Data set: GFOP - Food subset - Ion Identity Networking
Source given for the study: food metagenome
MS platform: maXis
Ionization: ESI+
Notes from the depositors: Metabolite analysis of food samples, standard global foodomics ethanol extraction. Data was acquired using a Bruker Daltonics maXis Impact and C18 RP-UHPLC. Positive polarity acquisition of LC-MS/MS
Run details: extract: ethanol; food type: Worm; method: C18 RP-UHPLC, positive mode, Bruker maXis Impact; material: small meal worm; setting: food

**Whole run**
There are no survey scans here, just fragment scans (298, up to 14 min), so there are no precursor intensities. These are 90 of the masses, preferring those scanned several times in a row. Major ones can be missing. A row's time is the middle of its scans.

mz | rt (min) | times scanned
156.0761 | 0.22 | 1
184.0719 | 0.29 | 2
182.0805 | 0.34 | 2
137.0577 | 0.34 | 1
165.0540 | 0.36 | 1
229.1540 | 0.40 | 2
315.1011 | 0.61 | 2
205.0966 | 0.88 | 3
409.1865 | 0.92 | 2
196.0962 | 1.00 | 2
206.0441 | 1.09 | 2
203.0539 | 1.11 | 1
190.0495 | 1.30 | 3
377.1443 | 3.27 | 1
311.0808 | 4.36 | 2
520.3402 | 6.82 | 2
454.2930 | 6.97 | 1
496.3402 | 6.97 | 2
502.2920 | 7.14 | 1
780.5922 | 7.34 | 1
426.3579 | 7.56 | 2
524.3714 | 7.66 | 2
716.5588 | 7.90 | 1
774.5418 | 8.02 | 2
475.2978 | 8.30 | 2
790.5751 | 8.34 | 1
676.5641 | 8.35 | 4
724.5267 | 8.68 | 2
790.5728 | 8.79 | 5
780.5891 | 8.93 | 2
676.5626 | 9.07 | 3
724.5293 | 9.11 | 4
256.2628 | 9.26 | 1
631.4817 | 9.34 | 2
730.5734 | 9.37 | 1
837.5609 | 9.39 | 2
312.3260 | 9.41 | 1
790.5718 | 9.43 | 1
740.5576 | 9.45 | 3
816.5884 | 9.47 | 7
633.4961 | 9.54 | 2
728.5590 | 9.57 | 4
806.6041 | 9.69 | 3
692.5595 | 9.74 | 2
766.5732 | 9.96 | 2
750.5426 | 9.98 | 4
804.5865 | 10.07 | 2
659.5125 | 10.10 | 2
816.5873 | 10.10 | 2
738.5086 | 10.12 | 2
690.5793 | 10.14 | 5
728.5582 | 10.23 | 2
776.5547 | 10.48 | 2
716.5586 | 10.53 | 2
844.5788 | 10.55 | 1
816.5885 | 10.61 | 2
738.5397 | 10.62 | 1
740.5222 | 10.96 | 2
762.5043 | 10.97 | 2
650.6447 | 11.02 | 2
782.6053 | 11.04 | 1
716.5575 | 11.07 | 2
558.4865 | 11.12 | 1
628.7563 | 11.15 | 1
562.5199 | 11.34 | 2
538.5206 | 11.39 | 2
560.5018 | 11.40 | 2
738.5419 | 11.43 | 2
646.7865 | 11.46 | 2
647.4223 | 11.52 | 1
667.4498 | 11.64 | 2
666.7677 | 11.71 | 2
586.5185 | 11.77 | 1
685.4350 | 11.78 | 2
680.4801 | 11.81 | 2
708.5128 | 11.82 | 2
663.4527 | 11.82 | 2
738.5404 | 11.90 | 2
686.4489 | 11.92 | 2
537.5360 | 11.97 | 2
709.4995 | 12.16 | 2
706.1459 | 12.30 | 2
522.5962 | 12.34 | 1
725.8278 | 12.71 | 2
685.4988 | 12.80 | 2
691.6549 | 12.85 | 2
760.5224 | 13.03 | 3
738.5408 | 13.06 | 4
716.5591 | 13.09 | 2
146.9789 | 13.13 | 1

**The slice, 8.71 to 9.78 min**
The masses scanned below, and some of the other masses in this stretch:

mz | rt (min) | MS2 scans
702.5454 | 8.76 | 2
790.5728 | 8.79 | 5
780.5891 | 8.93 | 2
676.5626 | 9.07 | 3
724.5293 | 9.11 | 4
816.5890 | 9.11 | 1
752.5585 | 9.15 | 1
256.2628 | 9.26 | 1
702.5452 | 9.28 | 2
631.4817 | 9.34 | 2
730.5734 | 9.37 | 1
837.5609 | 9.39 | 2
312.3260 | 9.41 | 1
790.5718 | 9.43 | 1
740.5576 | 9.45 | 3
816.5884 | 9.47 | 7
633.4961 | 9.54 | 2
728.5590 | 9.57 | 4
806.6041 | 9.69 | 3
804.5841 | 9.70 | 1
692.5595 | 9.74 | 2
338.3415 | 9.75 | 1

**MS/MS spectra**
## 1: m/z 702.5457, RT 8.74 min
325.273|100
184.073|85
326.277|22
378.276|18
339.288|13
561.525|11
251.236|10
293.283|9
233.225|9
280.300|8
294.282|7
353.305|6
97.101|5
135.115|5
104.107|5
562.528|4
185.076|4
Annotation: Composition C39H77NO7P+; not identified further. Class: Glycerophospholipids.
Annotated peaks: m/z 561.525 C37H69O3+; m/z 353.305 C22H41O3+; m/z 339.288 C21H39O3+; m/z 325.273 C20H37O3+; m/z 293.283 C20H37O+; m/z 280.300 C19H38N+; m/z 251.236 C17H31O+; m/z 233.225 C17H29+; m/z 135.115 C10H15+; m/z 104.107 C5H14NO+; m/z 97.101 C7H13+

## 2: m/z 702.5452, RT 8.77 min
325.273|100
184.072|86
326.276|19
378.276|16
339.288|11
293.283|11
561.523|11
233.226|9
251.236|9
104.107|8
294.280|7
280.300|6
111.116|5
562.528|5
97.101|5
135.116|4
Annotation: Composition C39H77NO7P+; not identified further. Class: Glycerophospholipids.
Annotated peaks: m/z 561.523 C37H69O3+; m/z 339.288 C21H39O3+; m/z 325.273 C20H37O3+; m/z 294.280 C19H36NO+; m/z 293.283 C20H37O+; m/z 280.300 C19H38N+; m/z 251.236 C17H31O+; m/z 233.226 C17H29+; m/z 135.116 C10H15+; m/z 111.116 C8H15+; m/z 104.107 C5H14NO+; m/z 97.101 C7H13+

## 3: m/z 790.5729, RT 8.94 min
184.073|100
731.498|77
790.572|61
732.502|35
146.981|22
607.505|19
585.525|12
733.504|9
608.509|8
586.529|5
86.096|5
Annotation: Tentative composition C44H82NNaO7P+. Class: Glycerophospholipids.
Annotated peaks: m/z 790.572 C44H82NNaO7P+ precursor; m/z 731.498 C41H73NaO7P+ (C3H9N lost); m/z 146.981 C2H5NaO4P+; m/z 86.096 C5H12N+

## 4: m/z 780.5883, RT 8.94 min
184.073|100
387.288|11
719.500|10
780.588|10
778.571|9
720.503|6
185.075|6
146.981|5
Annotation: Tentative composition C45H83NO7P+.
Annotated peaks: m/z 780.588 C45H83NO7P+ precursor; m/z 387.288 C25H39O3+

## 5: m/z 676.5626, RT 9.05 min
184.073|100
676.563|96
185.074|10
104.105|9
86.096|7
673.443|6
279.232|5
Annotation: Small ions: 104.105 C5H14NO+, 86.096 C5H12N+. Formula: undetermined. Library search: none.

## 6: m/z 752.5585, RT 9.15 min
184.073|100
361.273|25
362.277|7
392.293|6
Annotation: Composition C43H79NO7P+; not identified further. Class: Glycerophospholipids.
Annotated peaks: m/z 361.273 C23H37O3+

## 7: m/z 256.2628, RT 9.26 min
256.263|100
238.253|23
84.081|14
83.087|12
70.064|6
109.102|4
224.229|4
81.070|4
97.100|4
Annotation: Likely formula C16H33NO ([M+H]+, ion C16H34NO+).
Annotated peaks: m/z 256.263 C16H34NO+ precursor; m/z 238.253 C16H32N+ (H2O lost); m/z 109.102 C8H13+; m/z 97.100 C7H13+; m/z 84.081 C5H10N+; m/z 81.070 C6H9+; m/z 70.064 C4H8N+

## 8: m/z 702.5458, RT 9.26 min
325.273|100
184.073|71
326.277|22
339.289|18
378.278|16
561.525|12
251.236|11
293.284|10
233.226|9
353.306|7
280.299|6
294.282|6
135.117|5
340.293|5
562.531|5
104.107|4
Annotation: Composition C39H77NO7P+; not identified further. Class: Glycerophospholipids.
Annotated peaks: m/z 561.525 C37H69O3+; m/z 339.289 C21H39O3+; m/z 325.273 C20H37O3+; m/z 293.284 C20H37O+; m/z 280.299 C19H38N+; m/z 251.236 C17H31O+; m/z 233.226 C17H29+; m/z 135.117 C10H15+; m/z 104.107 C5H14NO+

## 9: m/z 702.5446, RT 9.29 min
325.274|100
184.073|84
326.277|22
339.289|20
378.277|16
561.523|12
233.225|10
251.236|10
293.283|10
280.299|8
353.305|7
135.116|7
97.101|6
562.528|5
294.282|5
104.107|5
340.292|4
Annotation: Composition C39H77NO7P+; not identified further. Class: Glycerophospholipids.
Annotated peaks: m/z 561.523 C37H69O3+; m/z 353.305 C22H41O3+; m/z 339.289 C21H39O3+; m/z 325.274 C20H37O3+; m/z 293.283 C20H37O+; m/z 280.299 C19H38N+; m/z 251.236 C17H31O+; m/z 233.225 C17H29+; m/z 135.116 C10H15+; m/z 104.107 C5H14NO+; m/z 97.101 C7H13+

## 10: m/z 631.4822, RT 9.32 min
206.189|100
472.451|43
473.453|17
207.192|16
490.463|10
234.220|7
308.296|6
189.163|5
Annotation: Probably PE-Cer 32:2;O2, C34H67N2O6P, as [M+H]+.
Annotated peaks: m/z 490.463 C32H60NO2+; m/z 472.451 C32H58NO+; m/z 308.296 C20H38NO+; m/z 234.220 C16H28N+; m/z 206.189 C14H24N+; m/z 189.163 C14H21+

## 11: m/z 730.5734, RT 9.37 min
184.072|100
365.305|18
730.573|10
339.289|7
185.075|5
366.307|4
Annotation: Composition C41H81NO7P+; not identified further. Class: Glycerophospholipids.
Annotated peaks: m/z 730.573 C41H81NO7P+ precursor; m/z 365.305 C23H41O3+; m/z 339.289 C21H39O3+

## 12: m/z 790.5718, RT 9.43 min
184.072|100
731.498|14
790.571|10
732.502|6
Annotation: Tentative composition C44H82NNaO7P+. Class: Glycerophospholipids.
Annotated peaks: m/z 790.571 C44H82NNaO7P+ precursor; m/z 731.498 C41H73NaO7P+ (C3H9N lost)

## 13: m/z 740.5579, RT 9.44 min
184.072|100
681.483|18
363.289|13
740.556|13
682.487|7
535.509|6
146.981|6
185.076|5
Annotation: Composition C40H80NNaO7P+; not identified further. Class: Glycerophospholipids.
Annotated peaks: m/z 740.556 C40H80NNaO7P+ precursor; m/z 681.483 C37H71NaO7P+ (C3H9N lost); m/z 363.289 C23H39O3+; m/z 146.981 C2H5NaO4P+

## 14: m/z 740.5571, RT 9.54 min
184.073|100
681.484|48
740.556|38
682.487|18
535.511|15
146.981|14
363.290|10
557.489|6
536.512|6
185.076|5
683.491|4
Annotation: Tentative composition C40H80NNaO7P+. Class: Glycerophospholipids.
Annotated peaks: m/z 740.556 C40H80NNaO7P+ precursor; m/z 681.484 C37H71NaO7P+ (C3H9N lost); m/z 146.981 C2H5NaO4P+

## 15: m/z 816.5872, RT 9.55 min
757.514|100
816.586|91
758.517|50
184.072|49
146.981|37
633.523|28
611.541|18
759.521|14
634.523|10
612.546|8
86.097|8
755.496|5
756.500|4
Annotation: Tentative composition C46H84NNaO7P+. Class: Glycerophospholipids.
Annotated peaks: m/z 816.586 C46H84NNaO7P+ precursor; m/z 757.514 C43H75NaO7P+ (C3H9N lost); m/z 146.981 C2H5NaO4P+; m/z 86.097 C5H12N+

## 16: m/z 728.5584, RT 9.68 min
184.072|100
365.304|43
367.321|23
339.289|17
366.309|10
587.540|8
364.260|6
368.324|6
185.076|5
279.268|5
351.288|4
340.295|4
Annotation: Tentative composition C41H79NO7P+. Class: Glycerophospholipids.
Annotated peaks: m/z 587.540 C39H71O3+; m/z 367.321 C23H43O3+; m/z 365.304 C23H41O3+; m/z 351.288 C22H39O3+; m/z 339.289 C21H39O3+; m/z 279.268 C19H35O+

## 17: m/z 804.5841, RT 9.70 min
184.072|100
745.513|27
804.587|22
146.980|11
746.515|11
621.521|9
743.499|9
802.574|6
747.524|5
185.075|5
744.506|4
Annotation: Tentative composition C45H84NNaO7P+. Class: Glycerophospholipids.
Annotated peaks: m/z 804.587 C45H84NNaO7P+ precursor; m/z 747.524 C42H77NaO7P+ (C3H7N lost); m/z 745.513 C42H75NaO7P+ (C3H9N lost); m/z 146.980 C2H5NaO4P+

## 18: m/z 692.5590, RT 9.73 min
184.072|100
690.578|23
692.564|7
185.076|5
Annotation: Lipid: PC O-30:0 (C38H78NO7P, [M+H]+).

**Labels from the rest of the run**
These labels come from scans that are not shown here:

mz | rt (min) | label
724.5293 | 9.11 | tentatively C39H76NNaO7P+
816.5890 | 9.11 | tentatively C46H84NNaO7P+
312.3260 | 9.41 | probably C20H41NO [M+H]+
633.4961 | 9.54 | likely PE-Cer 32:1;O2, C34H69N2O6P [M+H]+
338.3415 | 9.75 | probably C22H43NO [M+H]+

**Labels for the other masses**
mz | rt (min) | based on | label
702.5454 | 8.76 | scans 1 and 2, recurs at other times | C39H77NO7P+ (perhaps background, or a peak's tail)
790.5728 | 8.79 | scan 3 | tentatively C44H82NNaO7P+
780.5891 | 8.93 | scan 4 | tentatively C45H83NO7P+
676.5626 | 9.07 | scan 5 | not assigned
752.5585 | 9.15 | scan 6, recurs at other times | C43H79NO7P+ (perhaps background, or a peak's tail)
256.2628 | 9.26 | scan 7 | probably C16H33NO [M+H]+
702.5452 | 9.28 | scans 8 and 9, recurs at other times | C39H77NO7P+ (perhaps background, or a peak's tail)
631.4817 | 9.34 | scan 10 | likely PE-Cer 32:2;O2, C34H67N2O6P [M+H]+
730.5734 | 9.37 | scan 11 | C41H81NO7P+
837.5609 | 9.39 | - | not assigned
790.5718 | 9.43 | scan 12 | tentatively C44H82NNaO7P+
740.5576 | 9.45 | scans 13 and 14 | C40H80NNaO7P+
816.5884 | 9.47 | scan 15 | tentatively C46H84NNaO7P+
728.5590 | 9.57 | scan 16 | tentatively C41H79NO7P+
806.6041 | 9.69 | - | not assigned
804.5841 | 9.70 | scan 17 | tentatively C45H84NNaO7P+
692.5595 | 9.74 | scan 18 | PC O-30:0, C38H78NO7P [M+H]+